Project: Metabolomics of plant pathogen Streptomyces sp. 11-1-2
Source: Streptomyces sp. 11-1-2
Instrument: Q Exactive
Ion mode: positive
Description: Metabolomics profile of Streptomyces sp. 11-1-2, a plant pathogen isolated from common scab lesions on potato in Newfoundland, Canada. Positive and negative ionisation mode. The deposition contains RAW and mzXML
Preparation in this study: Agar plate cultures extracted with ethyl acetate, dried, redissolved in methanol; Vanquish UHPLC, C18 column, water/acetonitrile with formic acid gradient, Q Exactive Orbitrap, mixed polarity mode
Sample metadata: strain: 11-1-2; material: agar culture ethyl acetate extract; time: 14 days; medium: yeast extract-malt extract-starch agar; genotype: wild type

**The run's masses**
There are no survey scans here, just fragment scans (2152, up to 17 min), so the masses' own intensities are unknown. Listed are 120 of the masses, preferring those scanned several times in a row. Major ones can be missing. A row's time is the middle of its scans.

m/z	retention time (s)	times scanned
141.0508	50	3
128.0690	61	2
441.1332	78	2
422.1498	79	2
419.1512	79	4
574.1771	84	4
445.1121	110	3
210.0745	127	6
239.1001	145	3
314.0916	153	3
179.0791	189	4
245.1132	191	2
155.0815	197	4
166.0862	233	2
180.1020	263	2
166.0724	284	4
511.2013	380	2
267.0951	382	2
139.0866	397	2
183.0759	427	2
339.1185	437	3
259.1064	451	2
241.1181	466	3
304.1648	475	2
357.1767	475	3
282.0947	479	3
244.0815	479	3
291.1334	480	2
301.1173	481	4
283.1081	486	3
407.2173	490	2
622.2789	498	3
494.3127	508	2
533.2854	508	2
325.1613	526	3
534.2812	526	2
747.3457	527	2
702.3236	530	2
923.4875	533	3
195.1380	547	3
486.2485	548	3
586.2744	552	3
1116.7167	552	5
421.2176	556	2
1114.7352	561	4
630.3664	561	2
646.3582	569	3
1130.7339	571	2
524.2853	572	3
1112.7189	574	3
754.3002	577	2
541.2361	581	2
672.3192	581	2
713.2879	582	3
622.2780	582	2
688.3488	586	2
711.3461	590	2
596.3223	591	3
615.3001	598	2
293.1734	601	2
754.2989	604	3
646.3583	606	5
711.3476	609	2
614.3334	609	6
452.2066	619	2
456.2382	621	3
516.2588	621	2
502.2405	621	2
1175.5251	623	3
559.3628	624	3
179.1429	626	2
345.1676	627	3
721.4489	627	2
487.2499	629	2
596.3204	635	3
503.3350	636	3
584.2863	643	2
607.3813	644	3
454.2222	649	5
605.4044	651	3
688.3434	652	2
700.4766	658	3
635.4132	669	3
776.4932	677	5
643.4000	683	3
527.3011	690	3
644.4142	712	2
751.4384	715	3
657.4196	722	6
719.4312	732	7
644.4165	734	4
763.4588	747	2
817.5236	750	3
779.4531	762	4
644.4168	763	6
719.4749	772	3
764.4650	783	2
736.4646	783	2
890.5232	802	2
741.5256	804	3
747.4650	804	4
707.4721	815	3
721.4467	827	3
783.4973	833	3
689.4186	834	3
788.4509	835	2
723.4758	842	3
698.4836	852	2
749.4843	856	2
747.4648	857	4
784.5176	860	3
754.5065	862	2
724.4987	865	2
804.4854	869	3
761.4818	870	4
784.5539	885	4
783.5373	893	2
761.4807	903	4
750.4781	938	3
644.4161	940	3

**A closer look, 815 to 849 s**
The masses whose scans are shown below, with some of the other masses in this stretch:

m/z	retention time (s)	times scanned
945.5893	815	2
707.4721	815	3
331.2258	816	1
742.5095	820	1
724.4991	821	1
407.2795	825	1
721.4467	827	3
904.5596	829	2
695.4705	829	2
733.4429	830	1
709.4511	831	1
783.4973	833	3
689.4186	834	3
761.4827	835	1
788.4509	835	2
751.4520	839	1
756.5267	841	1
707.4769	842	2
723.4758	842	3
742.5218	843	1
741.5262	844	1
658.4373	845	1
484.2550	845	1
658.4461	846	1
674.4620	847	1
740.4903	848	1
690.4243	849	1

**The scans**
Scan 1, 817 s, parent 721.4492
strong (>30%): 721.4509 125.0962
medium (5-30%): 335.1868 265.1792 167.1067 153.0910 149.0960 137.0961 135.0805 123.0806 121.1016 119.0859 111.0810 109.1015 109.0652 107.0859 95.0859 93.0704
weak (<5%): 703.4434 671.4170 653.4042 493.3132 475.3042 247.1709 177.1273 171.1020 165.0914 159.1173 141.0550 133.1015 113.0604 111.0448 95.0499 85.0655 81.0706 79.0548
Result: Best ion formula, uncertain: C40H65O11+. Another ion of the same compound would help confirm this. Confidence 0.50.
Peaks:
79.0548 C6H7+
81.0706 C6H9+
85.0655 C5H9O+
93.0704 C7H9+
95.0499 C6H7O+
95.0859 C7H11+
107.0859 C8H11+
109.0652 C7H9O+
109.1015 C8H13+
111.0448 C6H7O2+
111.0810 C7H11O+
113.0604 C6H9O2+
119.0859 C9H11+
121.1016 C9H13+
123.0806 C8H11O+
125.0962 C8H13O+
133.1015 C10H13+
135.0805 C9H11O+
137.0961 C9H13O+
141.0550 C7H9O3+
149.0960 C10H13O+
153.0910 C9H13O2+
159.1173 C12H15+
165.0914 C10H13O2+
167.1067 C10H15O2+
171.1020 C9H15O3+
177.1273 C12H17O+
335.1868 C19H27O5+
653.4042 C39H57O8+
671.4170 C39H59O9+
703.4434 C40H63O10+ (loss of H2O)
721.4509 C40H65O11+ precursor

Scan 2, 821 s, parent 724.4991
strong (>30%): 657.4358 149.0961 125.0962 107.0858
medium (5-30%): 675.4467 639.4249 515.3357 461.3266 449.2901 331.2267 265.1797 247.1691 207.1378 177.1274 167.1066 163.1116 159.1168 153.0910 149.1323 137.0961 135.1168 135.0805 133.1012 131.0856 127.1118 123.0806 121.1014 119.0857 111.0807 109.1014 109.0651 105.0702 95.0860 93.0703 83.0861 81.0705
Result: [M+NH4]+ of C40H66O10; a weak lead is COC1CC(CC2CCC(C)C(C(C)C(=O)O)O2)OC2(OC(C)(C3CCC(C)(C4OC(C5OC(C=O)C(C)CC5C)CC4C)O3)CC2C)C1C or something close to it. Confidence 0.52.
Peaks:
81.0705 C6H9+
83.0861 C6H11+
93.0703 C7H9+
95.0860 C7H11+
105.0702 C8H9+
107.0858 C8H11+
109.0651 C7H9O+
109.1014 C8H13+
111.0807 C7H11O+
119.0857 C9H11+
121.1014 C9H13+
123.0806 C8H11O+
125.0962 C8H13O+
127.1118 C8H15O+
131.0856 C10H11+
133.1012 C10H13+
135.0805 C9H11O+
135.1168 C10H15+
137.0961 C9H13O+
149.0961 C10H13O+
149.1323 C11H17+
153.0910 C9H13O2+
159.1168 C12H15+
163.1116 C11H15O+
167.1066 C10H15O2+
177.1274 C12H17O+
207.1378 C13H19O2+
247.1691 C16H23O2+
265.1797 C16H25O3+
331.2267 C21H31O3+
449.2901 C26H41O6+
461.3266 C28H45O5+
639.4249 C39H59O7+
657.4358 C39H61O8+
675.4467 C39H63O9+
Structure candidates for C40H66O10 [M+NH4]+, most likely first:
0.43 COC1CC(CC2CCC(C)C(C(C)C(=O)O)O2)OC2(OC(C)(C3CCC(C)(C4OC(C5OC(C=O)C(C)CC5C)CC4C)O3)CC2C)C1C
0.57 none of these

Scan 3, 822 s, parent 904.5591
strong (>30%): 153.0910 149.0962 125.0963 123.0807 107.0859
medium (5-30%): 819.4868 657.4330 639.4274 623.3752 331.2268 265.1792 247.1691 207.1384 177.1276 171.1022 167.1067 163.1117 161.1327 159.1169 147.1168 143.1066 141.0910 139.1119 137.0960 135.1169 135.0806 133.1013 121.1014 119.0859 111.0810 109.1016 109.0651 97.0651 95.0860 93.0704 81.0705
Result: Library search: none. No confident formula. By mass alone: 171.1022 C9H15O3+, 163.1117 C11H15O+, 161.1327 C12H17+, 159.1169 C12H15+, 149.0962 C10H13O+, 147.1168 C11H15+, 143.1066 C8H15O2+, 141.0910 C8H13O2+, 139.1119 C9H15O+, 137.0960 C9H13O+, 135.1169 C10H15+, 135.0806 C9H11O+, 133.1013 C10H13+, 125.0963 C8H13O+, 123.0807 C8H11O+, 121.1014 C9H13+, 119.0859 C9H11+, 111.0810 C7H11O+, 109.1016 C8H13+, 109.0651 C7H9O+, 107.0859 C8H11+, 97.0651 C6H9O+, 95.0860 C7H11+, 93.0704 C7H9+, 81.0705 C6H9+.

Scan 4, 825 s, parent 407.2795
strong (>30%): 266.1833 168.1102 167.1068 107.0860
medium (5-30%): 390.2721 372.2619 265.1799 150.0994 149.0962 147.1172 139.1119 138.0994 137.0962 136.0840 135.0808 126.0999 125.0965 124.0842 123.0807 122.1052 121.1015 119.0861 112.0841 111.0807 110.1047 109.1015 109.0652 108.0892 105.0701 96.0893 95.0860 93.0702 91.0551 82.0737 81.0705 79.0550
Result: Best ion formula, uncertain: C24H39O5+. Confidence 0.81.
Peaks:
79.0550 C6H7+
81.0705 C6H9+
91.0551 C7H7+
93.0702 C7H9+
95.0860 C7H11+
105.0701 C8H9+
107.0860 C8H11+
109.0652 C7H9O+
109.1015 C8H13+
111.0807 C7H11O+
119.0861 C9H11+
121.1015 C9H13+
123.0807 C8H11O+
125.0965 C8H13O+
135.0808 C9H11O+
137.0962 C9H13O+
139.1119 C9H15O+
147.1172 C11H15+
149.0962 C10H13O+
167.1068 C10H15O2+
265.1799 C16H25O3+

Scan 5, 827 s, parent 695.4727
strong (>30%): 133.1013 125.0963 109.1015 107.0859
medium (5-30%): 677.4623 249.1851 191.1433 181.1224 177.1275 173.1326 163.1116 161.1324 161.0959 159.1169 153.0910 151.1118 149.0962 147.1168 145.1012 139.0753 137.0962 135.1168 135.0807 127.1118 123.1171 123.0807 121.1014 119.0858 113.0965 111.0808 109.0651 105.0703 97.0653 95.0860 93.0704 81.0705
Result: Best ion formula, uncertain: C39H67O10+. Confidence 0.79.
Peaks:
81.0705 C6H9+
93.0704 C7H9+
95.0860 C7H11+
97.0653 C6H9O+
105.0703 C8H9+
107.0859 C8H11+
109.0651 C7H9O+
109.1015 C8H13+
111.0808 C7H11O+
113.0965 C7H13O+
119.0858 C9H11+
121.1014 C9H13+
123.0807 C8H11O+
123.1171 C9H15+
125.0963 C8H13O+
127.1118 C8H15O+
133.1013 C10H13+
135.0807 C9H11O+
135.1168 C10H15+
137.0962 C9H13O+
139.0753 C8H11O2+
145.1012 C11H13+
147.1168 C11H15+
149.0962 C10H13O+
151.1118 C10H15O+
153.0910 C9H13O2+
159.1169 C12H15+
161.0959 C11H13O+
161.1324 C12H17+
163.1116 C11H15O+
173.1326 C13H17+
177.1275 C12H17O+
181.1224 C11H17O2+
191.1433 C13H19O+
249.1851 C16H25O2+
677.4623 C39H65O9+ (loss of H2O)
Structure candidates for C39H66O10 [M+H]+, most likely first:
0.04 CC1CC(C)C(O)(CO)OC1C1CC(C)C(C2(C)CCC(C3(C)CC(C)C4(OC(CC5CCC(C)C(C(C)C(=O)O)O5)CCC4C)O3)O2)O1
0.04 COC1CC(CC2CCC(C)C(C(C)C(=O)O)O2)OC2(OC(C)(C3CCC(C)(C4OC(C5OC(O)C(C)CC5C)CC4C)O3)CC2C)C1C
0.04 CC(=CC(C)C(=O)O)CCC(O)CC1CC(O)C(C)C2(O1)OC(C)(C1CCC(C)(C3OC(C4OC(CO)C(C)CC4C)CC3C)O1)CC2C
0.88 none of these

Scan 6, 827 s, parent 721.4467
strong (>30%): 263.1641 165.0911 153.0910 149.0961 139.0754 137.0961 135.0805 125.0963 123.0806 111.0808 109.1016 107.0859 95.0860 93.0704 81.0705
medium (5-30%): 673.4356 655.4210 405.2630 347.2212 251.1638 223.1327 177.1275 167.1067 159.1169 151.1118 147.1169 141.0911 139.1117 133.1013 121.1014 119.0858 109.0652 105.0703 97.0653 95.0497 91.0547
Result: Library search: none. Tentative formulas, best first: C47H61O6+ 0.46. By mass alone: 159.1169 C12H15+, 151.1118 C10H15O+, 149.0961 C10H13O+, 147.1169 C11H15+, 141.0911 C8H13O2+, 139.1117 C9H15O+, 137.0961 C9H13O+, 135.0805 C9H11O+, 133.1013 C10H13+, 125.0963 C8H13O+, 123.0806 C8H11O+, 121.1014 C9H13+, 119.0858 C9H11+, 111.0808 C7H11O+, 109.1016 C8H13+, 109.0652 C7H9O+, 107.0859 C8H11+, 105.0703 C8H9+, 97.0653 C6H9O+, 95.0860 C7H11+, 95.0497 C6H7O+, 93.0704 C7H9+, 91.0547 C7H7+.

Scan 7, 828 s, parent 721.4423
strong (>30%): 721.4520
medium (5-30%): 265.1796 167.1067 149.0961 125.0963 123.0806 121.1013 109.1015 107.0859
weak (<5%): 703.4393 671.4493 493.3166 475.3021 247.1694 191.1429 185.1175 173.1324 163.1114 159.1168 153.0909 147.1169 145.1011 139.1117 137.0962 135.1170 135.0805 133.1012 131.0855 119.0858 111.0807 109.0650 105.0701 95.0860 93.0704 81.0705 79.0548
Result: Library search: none. Tentative formulas, best first: C42H61N2O8+ 0.18. By mass alone: 173.1324 C13H17+, 159.1168 C12H15+, 149.0961 C10H13O+, 147.1169 C11H15+, 145.1011 C11H13+, 139.1117 C9H15O+, 137.0962 C9H13O+, 135.1170 C10H15+, 135.0805 C9H11O+, 133.1012 C10H13+, 131.0855 C10H11+, 125.0963 C8H13O+, 123.0806 C8H11O+, 121.1013 C9H13+, 119.0858 C9H11+, 111.0807 C7H11O+, 109.1015 C8H13+, 109.0650 C7H9O+, 107.0859 C8H11+, 105.0701 C8H9+, 95.0860 C7H11+, 93.0704 C7H9+, 79.0548 C6H7+.

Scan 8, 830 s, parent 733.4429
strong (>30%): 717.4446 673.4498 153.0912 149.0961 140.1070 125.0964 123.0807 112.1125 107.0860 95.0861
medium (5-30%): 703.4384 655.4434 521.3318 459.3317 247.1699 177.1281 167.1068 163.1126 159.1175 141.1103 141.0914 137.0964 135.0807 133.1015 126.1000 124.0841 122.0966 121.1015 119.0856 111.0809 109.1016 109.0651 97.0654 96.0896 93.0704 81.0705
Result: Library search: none. No confident formula. By mass alone: 159.1175 C12H15+, 153.0912 C9H13O2+, 149.0961 C10H13O+, 141.0914 C8H13O2+, 140.1070 C8H14NO+, 137.0964 C9H13O+, 135.0807 C9H11O+, 133.1015 C10H13+, 125.0964 C8H13O+, 123.0807 C8H11O+, 122.0966 C8H12N+, 121.1015 C9H13+, 119.0856 C9H11+, 112.1125 C7H14N+, 111.0809 C7H11O+, 109.1016 C8H13+, 109.0651 C7H9O+, 107.0860 C8H11+, 97.0654 C6H9O+, 95.0861 C7H11+, 93.0704 C7H9+.

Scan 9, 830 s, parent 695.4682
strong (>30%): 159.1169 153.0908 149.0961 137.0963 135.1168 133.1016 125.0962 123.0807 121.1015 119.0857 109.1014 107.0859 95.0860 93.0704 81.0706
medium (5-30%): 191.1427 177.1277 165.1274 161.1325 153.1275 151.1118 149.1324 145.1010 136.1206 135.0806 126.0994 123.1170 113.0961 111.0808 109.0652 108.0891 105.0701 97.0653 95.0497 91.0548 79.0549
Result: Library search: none. Tentative formulas, best first: C46H63O5+ 0.37. By mass alone: 165.1274 C11H17O+, 161.1325 C12H17+, 159.1169 C12H15+, 153.1275 C10H17O+, 151.1118 C10H15O+, 149.1324 C11H17+, 149.0961 C10H13O+, 145.1010 C11H13+, 137.0963 C9H13O+, 135.1168 C10H15+, 135.0806 C9H11O+, 133.1016 C10H13+, 125.0962 C8H13O+, 123.1170 C9H15+, 123.0807 C8H11O+, 121.1015 C9H13+, 119.0857 C9H11+, 113.0961 C7H13O+, 111.0808 C7H11O+, 109.1014 C8H13+, 109.0652 C7H9O+, 107.0859 C8H11+, 105.0701 C8H9+, 97.0653 C6H9O+, 95.0860 C7H11+, 95.0497 C6H7O+, 93.0704 C7H9+, 91.0548 C7H7+. Possible markers: 91.0548 (benzyl or tropylium).

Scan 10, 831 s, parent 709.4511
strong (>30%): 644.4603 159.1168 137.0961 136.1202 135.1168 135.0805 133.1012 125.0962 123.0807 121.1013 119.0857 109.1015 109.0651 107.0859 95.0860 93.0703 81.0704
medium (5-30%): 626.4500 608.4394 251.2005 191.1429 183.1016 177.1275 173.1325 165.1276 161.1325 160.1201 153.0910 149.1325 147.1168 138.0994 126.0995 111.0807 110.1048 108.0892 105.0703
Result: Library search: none. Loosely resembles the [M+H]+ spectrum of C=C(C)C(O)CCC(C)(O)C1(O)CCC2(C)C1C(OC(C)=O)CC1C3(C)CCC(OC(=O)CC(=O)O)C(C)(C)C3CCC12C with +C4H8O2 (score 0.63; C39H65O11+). No confident formula. By mass alone: 173.1325 C13H17+, 165.1276 C11H17O+, 161.1325 C12H17+, 159.1168 C12H15+, 149.1325 C11H17+, 147.1168 C11H15+, 137.0961 C9H13O+, 135.1168 C10H15+, 135.0805 C9H11O+, 133.1012 C10H13+, 125.0962 C8H13O+, 123.0807 C8H11O+, 121.1013 C9H13+, 119.0857 C9H11+, 111.0807 C7H11O+, 109.1015 C8H13+, 109.0651 C7H9O+, 107.0859 C8H11+, 105.0703 C8H9+, 95.0860 C7H11+, 93.0703 C7H9+, 81.0704 C6H9+.

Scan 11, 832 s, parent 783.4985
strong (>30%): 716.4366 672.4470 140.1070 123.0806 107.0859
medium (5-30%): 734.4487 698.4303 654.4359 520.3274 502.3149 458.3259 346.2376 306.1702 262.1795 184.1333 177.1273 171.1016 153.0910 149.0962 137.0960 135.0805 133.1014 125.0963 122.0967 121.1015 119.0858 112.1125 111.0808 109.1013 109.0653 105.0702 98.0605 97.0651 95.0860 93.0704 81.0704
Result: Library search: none. No confident formula. By mass alone: 171.1016 C9H15O3+, 149.0962 C10H13O+, 140.1070 C8H14NO+, 137.0960 C9H13O+, 135.0805 C9H11O+, 133.1014 C10H13+, 125.0963 C8H13O+, 123.0806 C8H11O+, 122.0967 C8H12N+, 121.1015 C9H13+, 119.0858 C9H11+, 112.1125 C7H14N+, 111.0808 C7H11O+, 109.1013 C8H13+, 109.0653 C7H9O+, 107.0859 C8H11+, 105.0702 C8H9+, 98.0605 C5H8NO+, 97.0651 C6H9O+, 95.0860 C7H11+, 93.0704 C7H9+, 81.0704 C6H9+.

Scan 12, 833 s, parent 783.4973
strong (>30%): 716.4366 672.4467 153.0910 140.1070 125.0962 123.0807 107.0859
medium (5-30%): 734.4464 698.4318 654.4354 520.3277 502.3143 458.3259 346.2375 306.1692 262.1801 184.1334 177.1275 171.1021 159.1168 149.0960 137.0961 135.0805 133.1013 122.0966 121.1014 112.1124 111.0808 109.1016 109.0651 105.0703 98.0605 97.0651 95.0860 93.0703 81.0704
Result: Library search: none. No confident formula. By mass alone: 171.1021 C9H15O3+, 159.1168 C12H15+, 149.0960 C10H13O+, 140.1070 C8H14NO+, 137.0961 C9H13O+, 135.0805 C9H11O+, 133.1013 C10H13+, 125.0962 C8H13O+, 123.0807 C8H11O+, 122.0966 C8H12N+, 121.1014 C9H13+, 112.1124 C7H14N+, 111.0808 C7H11O+, 109.1016 C8H13+, 109.0651 C7H9O+, 107.0859 C8H11+, 105.0703 C8H9+, 98.0605 C5H8NO+, 97.0651 C6H9O+, 95.0860 C7H11+, 93.0703 C7H9+, 81.0704 C6H9+.

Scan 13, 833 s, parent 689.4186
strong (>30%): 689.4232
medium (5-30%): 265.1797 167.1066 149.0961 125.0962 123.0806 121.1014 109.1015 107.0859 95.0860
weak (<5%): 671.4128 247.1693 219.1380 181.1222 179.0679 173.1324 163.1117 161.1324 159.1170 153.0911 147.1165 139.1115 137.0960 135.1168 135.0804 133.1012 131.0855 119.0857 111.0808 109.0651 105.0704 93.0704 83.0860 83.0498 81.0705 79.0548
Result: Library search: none. Tentative formulas, best first: C39H62O8P+ 0.22. By mass alone: 173.1324 C13H17+, 163.1117 C11H15O+, 161.1324 C12H17+, 159.1170 C12H15+, 149.0961 C10H13O+, 137.0960 C9H13O+, 135.1168 C10H15+, 135.0804 C9H11O+, 133.1012 C10H13+, 131.0855 C10H11+, 125.0962 C8H13O+, 123.0806 C8H11O+, 121.1014 C9H13+, 119.0857 C9H11+, 111.0808 C7H11O+, 109.1015 C8H13+, 109.0651 C7H9O+, 107.0859 C8H11+, 105.0704 C8H9+, 95.0860 C7H11+, 93.0704 C7H9+, 83.0860 C6H11+, 81.0705 C6H9+, 79.0548 C6H7+.

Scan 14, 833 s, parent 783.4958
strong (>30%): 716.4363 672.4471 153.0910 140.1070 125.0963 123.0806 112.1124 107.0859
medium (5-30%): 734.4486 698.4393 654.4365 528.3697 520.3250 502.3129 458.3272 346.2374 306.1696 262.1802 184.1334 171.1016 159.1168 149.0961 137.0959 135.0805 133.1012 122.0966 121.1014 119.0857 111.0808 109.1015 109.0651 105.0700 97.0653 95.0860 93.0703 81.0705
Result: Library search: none. No confident formula. By mass alone: 171.1016 C9H15O3+, 159.1168 C12H15+, 149.0961 C10H13O+, 140.1070 C8H14NO+, 137.0959 C9H13O+, 135.0805 C9H11O+, 133.1012 C10H13+, 125.0963 C8H13O+, 123.0806 C8H11O+, 122.0966 C8H12N+, 121.1014 C9H13+, 119.0857 C9H11+, 112.1124 C7H14N+, 111.0808 C7H11O+, 109.1015 C8H13+, 109.0651 C7H9O+, 107.0859 C8H11+, 105.0700 C8H9+, 97.0653 C6H9O+, 95.0860 C7H11+, 93.0703 C7H9+.

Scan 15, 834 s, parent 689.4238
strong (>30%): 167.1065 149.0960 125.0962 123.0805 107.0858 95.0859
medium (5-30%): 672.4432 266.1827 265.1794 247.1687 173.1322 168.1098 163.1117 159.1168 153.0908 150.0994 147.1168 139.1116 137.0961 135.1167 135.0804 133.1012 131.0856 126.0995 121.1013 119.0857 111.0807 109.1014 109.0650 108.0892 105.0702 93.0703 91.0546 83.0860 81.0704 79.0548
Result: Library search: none. Tentative formulas, best first: C37H62NaO10+ 0.21. By mass alone: 163.1117 C11H15O+, 159.1168 C12H15+, 149.0960 C10H13O+, 147.1168 C11H15+, 139.1116 C9H15O+, 137.0961 C9H13O+, 135.1167 C10H15+, 135.0804 C9H11O+, 133.1012 C10H13+, 131.0856 C10H11+, 125.0962 C8H13O+, 123.0805 C8H11O+, 121.1013 C9H13+, 119.0857 C9H11+, 111.0807 C7H11O+, 109.1014 C8H13+, 109.0650 C7H9O+, 107.0858 C8H11+, 105.0702 C8H9+, 95.0859 C7H11+, 93.0703 C7H9+, 91.0546 C7H7+, 83.0860 C6H11+, 81.0704 C6H9+, 79.0548 C6H7+.

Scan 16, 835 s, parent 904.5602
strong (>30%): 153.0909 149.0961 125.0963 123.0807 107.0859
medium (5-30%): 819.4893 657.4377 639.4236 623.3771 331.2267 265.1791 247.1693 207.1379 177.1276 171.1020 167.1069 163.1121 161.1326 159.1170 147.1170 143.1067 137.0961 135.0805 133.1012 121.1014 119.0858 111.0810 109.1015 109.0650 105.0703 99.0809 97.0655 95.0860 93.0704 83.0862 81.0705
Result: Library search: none. No confident formula. By mass alone: 171.1020 C9H15O3+, 167.1069 C10H15O2+, 163.1121 C11H15O+, 161.1326 C12H17+, 159.1170 C12H15+, 149.0961 C10H13O+, 147.1170 C11H15+, 143.1067 C8H15O2+, 137.0961 C9H13O+, 135.0805 C9H11O+, 133.1012 C10H13+, 125.0963 C8H13O+, 123.0807 C8H11O+, 121.1014 C9H13+, 119.0858 C9H11+, 111.0810 C7H11O+, 109.1015 C8H13+, 109.0650 C7H9O+, 107.0859 C8H11+, 105.0703 C8H9+, 99.0809 C6H11O+, 95.0860 C7H11+, 93.0704 C7H9+.

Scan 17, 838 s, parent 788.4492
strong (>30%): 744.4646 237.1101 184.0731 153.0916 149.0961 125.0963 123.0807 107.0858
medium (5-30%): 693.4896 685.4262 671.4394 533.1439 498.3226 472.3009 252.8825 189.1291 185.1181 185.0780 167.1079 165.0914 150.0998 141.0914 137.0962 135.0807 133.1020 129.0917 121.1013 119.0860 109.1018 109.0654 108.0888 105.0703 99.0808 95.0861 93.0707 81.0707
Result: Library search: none. No confident formula. By mass alone: 165.0914 C10H13O2+, 153.0916 C9H13O2+, 149.0961 C10H13O+, 141.0914 C8H13O2+, 137.0962 C9H13O+, 135.0807 C9H11O+, 129.0917 C7H13O2+, 125.0963 C8H13O+, 123.0807 C8H11O+, 121.1013 C9H13+, 119.0860 C9H11+, 109.1018 C8H13+, 109.0654 C7H9O+, 107.0858 C8H11+, 105.0703 C8H9+, 99.0808 C6H11O+, 95.0861 C7H11+.

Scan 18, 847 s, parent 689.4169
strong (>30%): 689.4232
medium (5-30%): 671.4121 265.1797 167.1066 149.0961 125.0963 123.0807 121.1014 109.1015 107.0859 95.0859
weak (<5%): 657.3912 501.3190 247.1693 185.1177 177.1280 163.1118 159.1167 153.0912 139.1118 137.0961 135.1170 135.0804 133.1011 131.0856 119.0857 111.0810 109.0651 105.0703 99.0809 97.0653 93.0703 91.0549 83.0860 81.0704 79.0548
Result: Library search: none. No confident formula. By mass alone: 163.1118 C11H15O+, 159.1167 C12H15+, 153.0912 C9H13O2+, 149.0961 C10H13O+, 139.1118 C9H15O+, 137.0961 C9H13O+, 135.1170 C10H15+, 135.0804 C9H11O+, 133.1011 C10H13+, 131.0856 C10H11+, 125.0963 C8H13O+, 123.0807 C8H11O+, 121.1014 C9H13+, 119.0857 C9H11+, 111.0810 C7H11O+, 109.1015 C8H13+, 109.0651 C7H9O+, 107.0859 C8H11+, 105.0703 C8H9+, 99.0809 C6H11O+, 97.0653 C6H9O+, 95.0859 C7H11+, 93.0703 C7H9+, 83.0860 C6H11+, 81.0704 C6H9+, 79.0548 C6H7+.

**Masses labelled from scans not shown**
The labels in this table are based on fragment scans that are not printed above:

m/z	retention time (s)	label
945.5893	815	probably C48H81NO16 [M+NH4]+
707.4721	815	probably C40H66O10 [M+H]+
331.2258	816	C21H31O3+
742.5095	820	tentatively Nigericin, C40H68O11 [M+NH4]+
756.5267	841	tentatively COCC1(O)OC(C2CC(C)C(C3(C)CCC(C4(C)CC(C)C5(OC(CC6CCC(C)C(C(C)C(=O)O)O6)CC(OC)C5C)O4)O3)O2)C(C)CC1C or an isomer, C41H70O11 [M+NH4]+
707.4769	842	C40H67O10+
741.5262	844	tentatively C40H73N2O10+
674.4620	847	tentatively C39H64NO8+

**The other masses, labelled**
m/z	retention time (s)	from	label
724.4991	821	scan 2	tentatively COC1CC(CC2CCC(C)C(C(C)C(=O)O)O2)OC2(OC(C)(C3CCC(C)(C4OC(C5OC(C=O)C(C)CC5C)CC4C)O3)CC2C)C1C or an isomer, C40H66O10 [M+NH4]+
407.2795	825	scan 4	tentatively C24H39O5+
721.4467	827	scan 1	tentatively C40H65O11+
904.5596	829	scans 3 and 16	no label
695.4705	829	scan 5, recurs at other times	tentatively C39H67O10+ (perhaps background, or a peak's tail)
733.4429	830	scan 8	no label
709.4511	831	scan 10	no label
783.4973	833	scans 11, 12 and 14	no label
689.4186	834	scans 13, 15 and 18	no label
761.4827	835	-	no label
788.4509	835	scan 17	no label
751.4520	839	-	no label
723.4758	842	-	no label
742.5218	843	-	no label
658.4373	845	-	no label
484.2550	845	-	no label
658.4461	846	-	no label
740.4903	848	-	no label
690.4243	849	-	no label